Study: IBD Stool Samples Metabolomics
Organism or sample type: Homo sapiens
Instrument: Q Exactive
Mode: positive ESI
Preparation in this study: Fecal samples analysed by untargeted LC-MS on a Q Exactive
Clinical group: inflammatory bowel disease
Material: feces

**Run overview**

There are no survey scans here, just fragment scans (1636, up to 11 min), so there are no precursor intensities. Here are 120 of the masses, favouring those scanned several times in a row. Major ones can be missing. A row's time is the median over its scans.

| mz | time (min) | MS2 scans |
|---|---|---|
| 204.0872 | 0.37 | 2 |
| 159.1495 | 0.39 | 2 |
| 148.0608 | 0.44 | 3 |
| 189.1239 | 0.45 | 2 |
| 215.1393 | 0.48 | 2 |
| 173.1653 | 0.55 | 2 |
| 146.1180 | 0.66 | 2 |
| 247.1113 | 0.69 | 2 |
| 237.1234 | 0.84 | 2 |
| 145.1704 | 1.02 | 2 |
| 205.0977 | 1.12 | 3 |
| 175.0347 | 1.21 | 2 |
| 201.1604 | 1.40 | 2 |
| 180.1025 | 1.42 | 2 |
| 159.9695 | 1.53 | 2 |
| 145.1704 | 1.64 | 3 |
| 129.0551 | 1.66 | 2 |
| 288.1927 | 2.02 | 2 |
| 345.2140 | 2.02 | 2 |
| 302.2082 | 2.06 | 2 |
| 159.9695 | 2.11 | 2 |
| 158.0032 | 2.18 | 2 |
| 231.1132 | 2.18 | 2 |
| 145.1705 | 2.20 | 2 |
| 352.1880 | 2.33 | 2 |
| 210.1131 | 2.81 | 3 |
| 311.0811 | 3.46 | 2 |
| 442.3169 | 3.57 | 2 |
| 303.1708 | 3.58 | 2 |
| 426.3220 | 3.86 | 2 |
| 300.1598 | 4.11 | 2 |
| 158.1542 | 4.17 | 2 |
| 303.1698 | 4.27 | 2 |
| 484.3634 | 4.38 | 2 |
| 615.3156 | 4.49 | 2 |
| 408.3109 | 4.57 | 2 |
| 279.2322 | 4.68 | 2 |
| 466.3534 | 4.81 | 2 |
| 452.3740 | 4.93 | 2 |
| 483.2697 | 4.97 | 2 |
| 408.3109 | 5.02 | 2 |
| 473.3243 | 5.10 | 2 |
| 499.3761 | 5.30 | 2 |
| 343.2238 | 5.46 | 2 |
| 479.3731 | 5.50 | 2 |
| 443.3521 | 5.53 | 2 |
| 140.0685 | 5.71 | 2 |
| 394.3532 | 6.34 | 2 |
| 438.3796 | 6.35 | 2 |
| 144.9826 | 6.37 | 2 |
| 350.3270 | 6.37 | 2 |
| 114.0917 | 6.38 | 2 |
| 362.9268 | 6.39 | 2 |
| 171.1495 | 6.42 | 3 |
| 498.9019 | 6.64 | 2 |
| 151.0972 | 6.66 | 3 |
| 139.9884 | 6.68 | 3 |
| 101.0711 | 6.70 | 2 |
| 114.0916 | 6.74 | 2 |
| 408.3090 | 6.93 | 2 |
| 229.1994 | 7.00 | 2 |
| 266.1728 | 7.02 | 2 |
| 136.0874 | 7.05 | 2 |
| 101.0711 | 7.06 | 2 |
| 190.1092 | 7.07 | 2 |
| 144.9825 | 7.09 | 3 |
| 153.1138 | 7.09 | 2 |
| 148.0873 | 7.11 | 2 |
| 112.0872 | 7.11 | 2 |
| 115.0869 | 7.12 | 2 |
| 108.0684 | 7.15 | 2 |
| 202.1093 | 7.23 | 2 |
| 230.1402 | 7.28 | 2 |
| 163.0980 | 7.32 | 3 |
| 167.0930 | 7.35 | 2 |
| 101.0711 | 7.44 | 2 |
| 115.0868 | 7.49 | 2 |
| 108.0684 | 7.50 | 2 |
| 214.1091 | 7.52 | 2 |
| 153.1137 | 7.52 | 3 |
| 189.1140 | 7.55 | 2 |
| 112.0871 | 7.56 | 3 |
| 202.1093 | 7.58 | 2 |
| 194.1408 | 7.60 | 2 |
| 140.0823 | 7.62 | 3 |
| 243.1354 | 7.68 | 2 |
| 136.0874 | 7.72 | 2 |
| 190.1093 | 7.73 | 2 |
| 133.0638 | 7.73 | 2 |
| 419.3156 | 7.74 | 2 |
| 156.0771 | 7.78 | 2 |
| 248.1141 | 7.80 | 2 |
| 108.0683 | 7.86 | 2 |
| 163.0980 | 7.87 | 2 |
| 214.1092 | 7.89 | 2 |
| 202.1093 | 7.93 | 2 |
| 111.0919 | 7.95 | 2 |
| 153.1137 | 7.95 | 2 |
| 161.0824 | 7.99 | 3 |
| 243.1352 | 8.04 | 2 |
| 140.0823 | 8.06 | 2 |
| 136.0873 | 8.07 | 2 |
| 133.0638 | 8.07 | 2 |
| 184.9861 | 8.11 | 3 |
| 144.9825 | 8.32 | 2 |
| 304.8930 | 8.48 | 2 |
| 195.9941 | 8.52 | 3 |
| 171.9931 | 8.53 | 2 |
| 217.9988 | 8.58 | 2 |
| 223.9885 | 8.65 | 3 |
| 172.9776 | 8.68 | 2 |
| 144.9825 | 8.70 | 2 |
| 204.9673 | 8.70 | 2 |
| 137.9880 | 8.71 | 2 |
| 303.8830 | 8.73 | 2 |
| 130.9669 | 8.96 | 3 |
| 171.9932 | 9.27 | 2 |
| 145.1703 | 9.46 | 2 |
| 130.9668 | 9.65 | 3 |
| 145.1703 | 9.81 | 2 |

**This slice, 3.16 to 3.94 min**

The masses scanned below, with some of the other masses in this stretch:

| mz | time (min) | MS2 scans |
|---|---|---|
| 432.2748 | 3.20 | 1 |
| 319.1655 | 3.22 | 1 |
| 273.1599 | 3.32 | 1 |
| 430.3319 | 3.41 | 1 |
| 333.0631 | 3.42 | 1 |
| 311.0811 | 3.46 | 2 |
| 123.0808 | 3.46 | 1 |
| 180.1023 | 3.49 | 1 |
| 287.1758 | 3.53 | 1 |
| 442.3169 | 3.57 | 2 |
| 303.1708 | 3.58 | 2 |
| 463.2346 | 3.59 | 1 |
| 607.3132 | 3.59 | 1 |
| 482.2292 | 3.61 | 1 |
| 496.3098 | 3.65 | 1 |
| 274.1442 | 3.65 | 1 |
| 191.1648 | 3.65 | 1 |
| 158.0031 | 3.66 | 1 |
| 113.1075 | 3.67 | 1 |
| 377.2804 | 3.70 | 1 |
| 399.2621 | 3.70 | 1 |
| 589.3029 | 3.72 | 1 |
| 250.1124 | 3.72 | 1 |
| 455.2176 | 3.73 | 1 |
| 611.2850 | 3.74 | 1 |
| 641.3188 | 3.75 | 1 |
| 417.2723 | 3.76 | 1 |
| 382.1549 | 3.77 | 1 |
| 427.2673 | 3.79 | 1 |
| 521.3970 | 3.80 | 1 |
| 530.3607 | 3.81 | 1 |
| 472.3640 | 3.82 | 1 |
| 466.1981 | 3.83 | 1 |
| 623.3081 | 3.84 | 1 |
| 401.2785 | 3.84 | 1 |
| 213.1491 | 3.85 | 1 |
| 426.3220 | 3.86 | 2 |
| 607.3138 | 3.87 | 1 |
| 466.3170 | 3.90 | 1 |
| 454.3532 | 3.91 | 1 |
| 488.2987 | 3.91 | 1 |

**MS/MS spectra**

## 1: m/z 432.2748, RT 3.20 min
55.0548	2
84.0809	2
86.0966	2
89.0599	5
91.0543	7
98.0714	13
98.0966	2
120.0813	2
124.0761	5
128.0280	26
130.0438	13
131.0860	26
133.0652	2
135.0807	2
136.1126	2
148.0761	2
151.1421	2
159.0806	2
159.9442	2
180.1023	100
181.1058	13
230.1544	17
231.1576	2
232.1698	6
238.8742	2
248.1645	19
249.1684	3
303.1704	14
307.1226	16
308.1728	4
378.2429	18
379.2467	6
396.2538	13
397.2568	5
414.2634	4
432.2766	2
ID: Ion formula probably C25H38NO5+.
Annotated peaks: 91.0543 = C7H7+; 124.0761 = C7H10NO+; 131.0860 = C10H11+; 180.1023 = C10H14NO2+; 230.1544 = C15H20NO+; 232.1698 = C15H22NO+; 248.1645 = C15H22NO2+ (C10H16O3 lost); 378.2429 = C25H32NO2+ (3 H2O lost); 396.2538 = C25H34NO3+ (2 H2O lost); 432.2766 = precursor

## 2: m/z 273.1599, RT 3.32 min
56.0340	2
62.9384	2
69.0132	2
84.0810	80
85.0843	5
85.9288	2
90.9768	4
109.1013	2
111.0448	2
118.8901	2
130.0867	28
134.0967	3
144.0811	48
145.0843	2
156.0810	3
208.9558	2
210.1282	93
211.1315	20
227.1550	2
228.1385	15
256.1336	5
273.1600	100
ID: Ion C16H21N2O2+, likely [M+H]+ of C16H20N2O2; structure open. Likely class: Carboxylic acids and derivatives.
Annotated peaks: 84.0810 = C5H10N+ (C11H11NO2 lost); 130.0867 = C6H12NO2+ (C10H9N lost); 144.0811 = C10H10N+ (C6H11NO2 lost); 210.1282 = C15H16N+ (CH5NO2 lost); 228.1385 = C15H18NO+ (CH3NO lost); 256.1336 = C16H18NO2+ (NH3 lost); 273.1600 = precursor

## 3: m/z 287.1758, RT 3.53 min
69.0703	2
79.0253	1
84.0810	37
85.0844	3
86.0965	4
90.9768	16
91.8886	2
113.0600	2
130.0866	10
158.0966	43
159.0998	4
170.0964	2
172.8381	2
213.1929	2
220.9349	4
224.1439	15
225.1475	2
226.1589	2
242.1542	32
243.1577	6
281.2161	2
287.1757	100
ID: Ion formula probably C17H23N2O2+.
Annotated peaks: 84.0810 = C5H10N+; 86.0965 = C5H12N+; 113.0600 = C6H9O2+ (C11H14N2 lost); 130.0866 = C6H12NO2+ (C11H11N lost); 158.0966 = C11H12N+ (C6H11NO2 lost); 224.1439 = C16H18N+ (CH5NO2 lost); 226.1589 = C16H20N+ (CH3NO2 lost); 242.1542 = C16H20NO+ (CH3NO lost); 287.1757 = precursor

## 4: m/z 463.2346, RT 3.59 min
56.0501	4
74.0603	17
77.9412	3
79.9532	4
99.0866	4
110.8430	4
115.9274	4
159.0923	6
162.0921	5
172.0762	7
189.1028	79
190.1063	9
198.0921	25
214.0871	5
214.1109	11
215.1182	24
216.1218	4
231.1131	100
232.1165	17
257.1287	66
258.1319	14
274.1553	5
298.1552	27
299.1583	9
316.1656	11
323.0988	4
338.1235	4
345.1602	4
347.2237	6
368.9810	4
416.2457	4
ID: Ion formula probably C26H31N4O4+.
Annotated peaks: 56.0501 = C3H6N+; 74.0603 = C3H8NO+; 159.0923 = C10H11N2+; 162.0921 = C10H12NO+; 172.0762 = C11H10NO+; 189.1028 = C11H13N2O+; 198.0921 = C13H12NO+; 214.0871 = C13H12NO2+; 214.1109 = C13H14N2O+•; 215.1182 = C13H15N2O+; 231.1131 = C13H15N2O2+; 257.1287 = C15H17N2O2+; 274.1553 = C15H20N3O2+ (C11H11NO2 lost); 298.1552 = C17H20N3O2+ (C9H11NO2 lost); 316.1656 = C17H22N3O3+ (C9H9NO lost); 345.1602 = C22H21N2O2+ (C4H10N2O2 lost)

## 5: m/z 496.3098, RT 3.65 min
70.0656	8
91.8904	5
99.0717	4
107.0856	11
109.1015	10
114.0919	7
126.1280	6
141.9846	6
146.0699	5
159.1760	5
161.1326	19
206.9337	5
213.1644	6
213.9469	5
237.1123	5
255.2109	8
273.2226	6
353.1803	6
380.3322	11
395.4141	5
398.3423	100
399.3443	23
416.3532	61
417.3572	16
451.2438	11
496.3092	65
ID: Ion C27H46NO5S+, likely [M+H]+ of C27H45NO5S; structure open. Likely class: Steroids and steroid derivatives.
Annotated peaks: 70.0656 = C4H8N+; 107.0856 = C8H11+; 109.1015 = C8H13+; 114.0919 = C6H12NO+; 126.1280 = C8H16N+; 161.1326 = C12H17+; 213.1644 = C16H21+; 237.1123 = C13H17O4+; 255.2109 = C19H27+; 273.2226 = C19H29O+; 398.3423 = C27H44NO+ (H2O4S lost); 416.3532 = C27H46NO2+ (SO3 lost); 496.3092 = precursor
Ranked candidates for C27H45NO5S [M+H]+: CC1CCC2(NC1)OC1CC3C4CCC5CC(OS(=O)(=O)O)CCC5(C)C4CCC3(C)C1C2C (in silico) 0.19; not listed 0.81

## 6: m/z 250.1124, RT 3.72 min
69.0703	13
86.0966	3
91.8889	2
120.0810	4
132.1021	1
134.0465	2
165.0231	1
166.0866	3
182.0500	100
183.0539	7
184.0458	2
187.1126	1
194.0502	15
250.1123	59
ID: The ion is C11H16N5S+.
Annotated peaks: 69.0703 = C5H9+ (C6H7N5S lost); 182.0500 = C6H8N5S+ (C5H8 lost); 194.0502 = C7H8N5S+ (C4H8 lost); 250.1123 = precursor

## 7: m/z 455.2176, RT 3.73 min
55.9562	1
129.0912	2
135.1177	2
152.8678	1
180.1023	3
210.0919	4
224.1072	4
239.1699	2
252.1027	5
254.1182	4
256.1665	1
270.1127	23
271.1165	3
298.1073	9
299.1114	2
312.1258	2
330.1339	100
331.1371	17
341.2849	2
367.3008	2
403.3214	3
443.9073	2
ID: The ion is C25H31N2O6+.
Annotated peaks: 252.1027 = C16H14NO2+; 254.1182 = C16H16NO2+; 270.1127 = C16H16NO3+ (C9H15NO3 lost); 298.1073 = C17H16NO4+ (C8H15NO2 lost); 330.1339 = C18H20NO5+ (C7H11NO lost)

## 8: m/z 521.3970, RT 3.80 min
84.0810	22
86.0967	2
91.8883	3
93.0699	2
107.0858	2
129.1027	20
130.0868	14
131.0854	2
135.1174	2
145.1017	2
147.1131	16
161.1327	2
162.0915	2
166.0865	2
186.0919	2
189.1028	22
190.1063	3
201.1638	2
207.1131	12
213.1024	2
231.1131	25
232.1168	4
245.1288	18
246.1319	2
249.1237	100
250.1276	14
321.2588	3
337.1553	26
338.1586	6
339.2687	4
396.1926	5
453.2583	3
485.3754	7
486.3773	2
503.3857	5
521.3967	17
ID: Ion C30H53N2O5+, likely [M+H]+ of C30H52N2O5; structure open. Likely class: Steroids and steroid derivatives. This scan alone may not settle the call.
Annotated peaks: 84.0810 = C5H10N+; 129.1027 = C6H13N2O+; 130.0868 = C6H12NO2+; 147.1131 = C6H15N2O2+; 189.1028 = C11H13N2O+; 207.1131 = C11H15N2O2+; 231.1131 = C13H15N2O2+; 245.1288 = C14H17N2O2+; 249.1237 = C13H17N2O3+; 485.3754 = C30H49N2O3+ (2 H2O lost); 503.3857 = C30H51N2O4+ (H2O lost); 521.3967 = precursor

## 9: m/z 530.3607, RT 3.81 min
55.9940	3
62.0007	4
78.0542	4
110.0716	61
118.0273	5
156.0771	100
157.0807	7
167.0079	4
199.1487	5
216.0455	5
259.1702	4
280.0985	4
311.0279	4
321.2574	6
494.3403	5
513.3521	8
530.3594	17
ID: The ion is C30H48N3O5+. Likely class: Steroids and steroid derivatives.
Annotated peaks: 110.0716 = C5H8N3+; 156.0771 = C6H10N3O2+; 199.1487 = C15H19+; 259.1702 = C17H23O2+; 321.2574 = C24H33+; 494.3403 = C30H44N3O3+ (2 H2O lost); 530.3594 = precursor

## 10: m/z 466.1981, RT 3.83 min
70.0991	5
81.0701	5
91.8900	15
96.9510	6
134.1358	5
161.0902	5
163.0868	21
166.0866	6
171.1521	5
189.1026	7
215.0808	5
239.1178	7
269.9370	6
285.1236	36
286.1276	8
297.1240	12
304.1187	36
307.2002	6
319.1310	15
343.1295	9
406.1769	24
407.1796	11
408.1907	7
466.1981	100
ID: Ion C25H28N3O6+, likely [M+H]+ of C25H27N3O6; structure open. This scan alone may not settle the call.
Annotated peaks: 81.0701 = C6H9+; 163.0868 = C9H11N2O+; 166.0866 = C9H12NO2+; 189.1026 = C11H13N2O+; 239.1178 = C15H15N2O+; 285.1236 = C16H17N2O3+ (C9H11NO3 lost); 297.1240 = C17H17N2O3+ (C8H11NO3 lost); 304.1187 = C16H18NO5+ (C9H10N2O lost); 343.1295 = C18H19N2O5+ (C7H9NO lost); 406.1769 = C23H24N3O4+ (C2H4O2 lost); 466.1981 = precursor

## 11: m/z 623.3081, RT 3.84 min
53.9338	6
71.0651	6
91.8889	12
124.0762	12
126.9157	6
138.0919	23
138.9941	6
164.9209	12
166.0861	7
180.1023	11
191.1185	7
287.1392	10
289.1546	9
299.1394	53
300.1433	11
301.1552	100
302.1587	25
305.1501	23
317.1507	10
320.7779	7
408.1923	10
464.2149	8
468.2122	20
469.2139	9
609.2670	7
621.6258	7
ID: Ion C33H43N4O8+, likely [M+H]+ of C33H42N4O8; structure open. Likely class: Tetrapyrroles and derivatives.
Annotated peaks: 124.0762 = C7H10NO+; 138.0919 = C8H12NO+; 166.0861 = C9H12NO2+; 180.1023 = C10H14NO2+; 191.1185 = C11H15N2O+; 287.1392 = C16H19N2O3+; 289.1546 = C16H21N2O3+; 299.1394 = C17H19N2O3+; 301.1552 = C17H21N2O3+; 305.1501 = C16H21N2O4+; 317.1507 = C17H21N2O4+; 408.1923 = C23H26N3O4+

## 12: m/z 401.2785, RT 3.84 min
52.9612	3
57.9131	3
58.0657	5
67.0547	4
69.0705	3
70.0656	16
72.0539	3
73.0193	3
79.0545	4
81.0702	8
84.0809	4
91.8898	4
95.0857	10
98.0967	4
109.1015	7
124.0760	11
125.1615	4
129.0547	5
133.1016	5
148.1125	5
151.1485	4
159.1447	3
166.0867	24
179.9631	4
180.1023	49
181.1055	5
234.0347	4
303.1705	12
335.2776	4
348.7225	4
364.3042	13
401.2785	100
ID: Ion formula probably C22H38N2NaO3+. This scan alone may not settle the call.
Annotated peaks: 58.0657 = C3H8N+; 67.0547 = C5H7+; 69.0705 = C5H9+; 70.0656 = C4H8N+; 79.0545 = C6H7+; 81.0702 = C6H9+; 84.0809 = C5H10N+; 95.0857 = C7H11+; 98.0967 = C6H12N+; 109.1015 = C8H13+; 124.0760 = C7H10NO+; 129.0547 = C6H9O3+; 133.1016 = C10H13+; 148.1125 = C10H14N+; 151.1485 = C11H19+; 166.0867 = C9H12NO2+; 180.1023 = C10H14NO2+; 401.2785 = precursor
Ranked candidates for C22H38N2O3 [M+Na]+: CC(=O)NC1CCC2(C)CCC(C(C)C(=O)N3CCCCC3)C(O)C2C1C 0.08; CC(=O)NC1CCC2(C)CCC(C(C)C(=O)NC3CCCC3)C(O)C2C1C 0.05; CC(C)NC(=O)C(C)C1CCC2(C)CCC(NC(=O)C3CC3)C(C)C2C1O 0.04; not listed 0.83

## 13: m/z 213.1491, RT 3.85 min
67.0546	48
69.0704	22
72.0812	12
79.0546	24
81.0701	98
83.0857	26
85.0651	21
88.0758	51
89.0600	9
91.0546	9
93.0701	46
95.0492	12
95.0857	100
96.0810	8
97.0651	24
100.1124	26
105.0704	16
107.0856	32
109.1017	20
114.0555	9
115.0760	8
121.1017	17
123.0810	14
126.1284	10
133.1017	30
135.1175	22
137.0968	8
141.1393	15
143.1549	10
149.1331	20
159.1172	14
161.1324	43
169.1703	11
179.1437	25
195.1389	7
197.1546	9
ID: Ion C12H21O3+, likely [M+H]+ of C12H20O3; structure open.
Annotated peaks: 67.0546 = C5H7+ (C7H14O3 lost); 69.0704 = C5H9+ (C7H12O3 lost); 79.0546 = C6H7+ (C6H14O3 lost); 81.0701 = C6H9+ (C6H12O3 lost); 83.0857 = C6H11+ (C6H10O3 lost); 85.0651 = C5H9O+ (C7H12O2 lost); 91.0546 = C7H7+; 93.0701 = C7H9+ (C5H12O3 lost); 95.0492 = C6H7O+ (C6H14O2 lost); 95.0857 = C7H11+ (C5H10O3 lost); 97.0651 = C6H9O+ (C6H12O2 lost); 105.0704 = C8H9+; 107.0856 = C8H11+ (C4H10O3 lost); 109.1017 = C8H13+ (C4H8O3 lost); 115.0760 = C6H11O2+ (C6H10O lost); 121.1017 = C9H13+ (C3H8O3 lost); 123.0810 = C8H11O+ (C4H10O2 lost); 133.1017 = C10H13+; 135.1175 = C10H15+ (C2H6O3 lost); 137.0968 = C9H13O+ (C3H8O2 lost); 149.1331 = C11H17+ (CH2O2 + H2O lost); 159.1172 = C12H15+ (3 H2O lost); 195.1389 = C12H19O2+ (H2O lost)

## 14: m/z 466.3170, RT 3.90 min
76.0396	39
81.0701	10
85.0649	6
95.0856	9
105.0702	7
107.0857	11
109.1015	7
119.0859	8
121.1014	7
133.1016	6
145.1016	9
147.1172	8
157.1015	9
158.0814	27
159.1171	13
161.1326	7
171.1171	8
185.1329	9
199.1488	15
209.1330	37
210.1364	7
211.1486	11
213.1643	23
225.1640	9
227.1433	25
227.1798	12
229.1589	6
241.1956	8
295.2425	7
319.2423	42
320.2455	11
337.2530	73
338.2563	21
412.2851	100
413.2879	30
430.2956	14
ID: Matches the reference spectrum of glycocholic acid. Formula C26H43NO6, ion [M+H]+, structure CC(CCC(O)=NCC(=O)O)C1CCC2C3C(O)CC4CC(O)CCC4(C)C3CC(O)C12C. Class: Steroids and steroid derivatives.
Annotated peaks: 76.0396 = C2H6NO2+; 81.0701 = C6H9+; 85.0649 = C5H9O+; 95.0856 = C7H11+; 105.0702 = C8H9+; 107.0857 = C8H11+; 109.1015 = C8H13+; 119.0859 = C9H11+; 121.1014 = C9H13+; 133.1016 = C10H13+; 145.1016 = C11H13+; 147.1172 = C11H15+; 157.1015 = C12H13+; 158.0814 = C7H12NO3+ (piece *C(C)CCC(O)=NCC(=O)O); 159.1171 = C12H15+; 161.1326 = C12H17+; 171.1171 = C13H15+; 185.1329 = C14H17+; 199.1488 = C15H19+; 209.1330 = C16H17+; 211.1486 = C16H19+; 213.1643 = C16H21+; 225.1640 = C17H21+; 227.1433 = C16H19O+; 227.1798 = C17H23+; 241.1956 = C18H25+; 319.2423 = C24H31+; 337.2530 = C24H33O+; 412.2851 = C26H38NO3+ (3 H2O lost); 430.2956 = C26H40NO4+ (2 H2O lost)

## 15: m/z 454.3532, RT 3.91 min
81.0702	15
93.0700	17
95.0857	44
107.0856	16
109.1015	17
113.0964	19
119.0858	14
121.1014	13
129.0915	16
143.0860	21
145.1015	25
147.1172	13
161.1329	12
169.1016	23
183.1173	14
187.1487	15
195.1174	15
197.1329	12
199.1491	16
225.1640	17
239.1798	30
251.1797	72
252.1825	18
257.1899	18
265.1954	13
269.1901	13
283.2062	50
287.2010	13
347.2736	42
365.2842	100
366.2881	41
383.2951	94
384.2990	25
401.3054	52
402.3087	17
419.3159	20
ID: Ion C26H48NO5+, likely [M+NH4]+ of C26H44O5; structure open. Likely class: Steroids and steroid derivatives.
Annotated peaks: 81.0702 = C6H9+; 93.0700 = C7H9+; 95.0857 = C7H11+; 107.0856 = C8H11+; 109.1015 = C8H13+; 113.0964 = C7H13O+; 119.0858 = C9H11+; 121.1014 = C9H13+; 129.0915 = C7H13O2+; 143.0860 = C11H11+; 145.1015 = C11H13+; 147.1172 = C11H15+; 161.1329 = C12H17+; 169.1016 = C13H13+; 183.1173 = C14H15+; 187.1487 = C14H19+; 195.1174 = C15H15+; 197.1329 = C15H17+; 199.1491 = C15H19+; 225.1640 = C17H21+; 239.1798 = C18H23+; 365.2842 = C26H37O+; 383.2951 = C26H39O2+; 401.3054 = C26H41O3+ (2 H2O + NH3 lost); 419.3159 = C26H43O4+ (H2O + NH3 lost)

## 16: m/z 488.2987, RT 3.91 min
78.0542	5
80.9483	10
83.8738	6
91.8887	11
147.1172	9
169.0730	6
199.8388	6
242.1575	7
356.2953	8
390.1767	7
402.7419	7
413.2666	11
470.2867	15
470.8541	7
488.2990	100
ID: Comes out with scan 14, and the two masses fit one molecule, C26H43NO6, as [M+H]+ there and [M+Na]+ here. The ion is then C26H43NNaO6+.

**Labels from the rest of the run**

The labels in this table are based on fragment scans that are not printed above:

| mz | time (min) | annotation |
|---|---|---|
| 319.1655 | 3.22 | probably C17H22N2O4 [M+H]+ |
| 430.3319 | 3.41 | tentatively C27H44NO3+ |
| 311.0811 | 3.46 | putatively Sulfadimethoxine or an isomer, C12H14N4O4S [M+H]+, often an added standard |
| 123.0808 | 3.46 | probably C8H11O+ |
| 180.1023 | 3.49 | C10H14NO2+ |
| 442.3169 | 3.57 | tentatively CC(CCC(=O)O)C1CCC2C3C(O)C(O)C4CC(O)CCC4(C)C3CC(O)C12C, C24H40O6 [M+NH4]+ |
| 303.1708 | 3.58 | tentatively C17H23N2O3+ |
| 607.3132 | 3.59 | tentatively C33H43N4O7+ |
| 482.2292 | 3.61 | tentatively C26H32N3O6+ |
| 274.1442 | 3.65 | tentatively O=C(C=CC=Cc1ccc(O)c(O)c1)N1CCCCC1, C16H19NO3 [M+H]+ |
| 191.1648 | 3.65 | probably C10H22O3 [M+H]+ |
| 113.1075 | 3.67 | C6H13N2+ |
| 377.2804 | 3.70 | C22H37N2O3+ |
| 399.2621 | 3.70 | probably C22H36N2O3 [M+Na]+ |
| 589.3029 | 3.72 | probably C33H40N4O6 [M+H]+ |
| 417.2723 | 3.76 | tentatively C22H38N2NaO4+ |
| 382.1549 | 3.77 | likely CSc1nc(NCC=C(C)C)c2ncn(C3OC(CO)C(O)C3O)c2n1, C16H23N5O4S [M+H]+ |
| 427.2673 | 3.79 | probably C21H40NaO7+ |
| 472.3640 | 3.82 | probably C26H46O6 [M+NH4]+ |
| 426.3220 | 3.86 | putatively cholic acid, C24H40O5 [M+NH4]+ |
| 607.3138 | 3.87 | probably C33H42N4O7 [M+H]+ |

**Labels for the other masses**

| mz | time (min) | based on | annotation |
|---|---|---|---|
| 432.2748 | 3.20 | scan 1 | tentatively C25H38NO5+ |
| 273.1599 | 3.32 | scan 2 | probably C16H20N2O2 [M+H]+ |
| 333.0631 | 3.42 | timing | probably [M+Na]+ of the molecule that gives 311.0811 (putatively Sulfadimethoxine or an isomer), often an added standard |
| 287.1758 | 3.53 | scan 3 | tentatively C17H23N2O2+ |
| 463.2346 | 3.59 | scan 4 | tentatively C26H31N4O4+ |
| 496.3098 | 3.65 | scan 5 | probably C27H45NO5S [M+H]+ |
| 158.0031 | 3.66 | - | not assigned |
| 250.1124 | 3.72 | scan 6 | C11H16N5S+ |
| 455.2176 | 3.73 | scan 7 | C25H31N2O6+ |
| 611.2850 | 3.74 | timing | probably [M+Na]+ of the molecule that gives 589.3029 (C33H40N4O6) |
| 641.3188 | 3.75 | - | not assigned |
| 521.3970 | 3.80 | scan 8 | probably C30H52N2O5 [M+H]+ |
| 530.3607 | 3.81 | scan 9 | C30H48N3O5+ |
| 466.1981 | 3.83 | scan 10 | probably C25H27N3O6 [M+H]+ |
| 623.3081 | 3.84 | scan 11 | probably C33H42N4O8 [M+H]+ |
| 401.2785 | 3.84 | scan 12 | tentatively C22H38N2NaO3+ |
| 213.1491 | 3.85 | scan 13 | probably C12H20O3 [M+H]+ |
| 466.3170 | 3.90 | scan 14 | putatively glycocholic acid, C26H43NO6 [M+H]+ |
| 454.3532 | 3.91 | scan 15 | probably C26H44O5 [M+NH4]+ |
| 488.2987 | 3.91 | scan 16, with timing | probably [M+Na]+ of the molecule that gives 466.3170 (putatively glycocholic acid) |

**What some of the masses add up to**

- At 3.46 min, 2 masses probably come from one molecule, putatively Sulfadimethoxine or an isomer (C12H14N4O4S), often an added standard: 311.0811 [M+H]+ and 333.0631 [M+Na]+.
- At 3.72 min, 2 masses probably come from one molecule, C33H40N4O6: 589.3029 [M+H]+ and 611.2850 [M+Na]+.
- At 3.90 min, 2 masses probably come from one molecule, putatively glycocholic acid (C26H43NO6): 466.3170 [M+H]+ and 488.2987 [M+Na]+.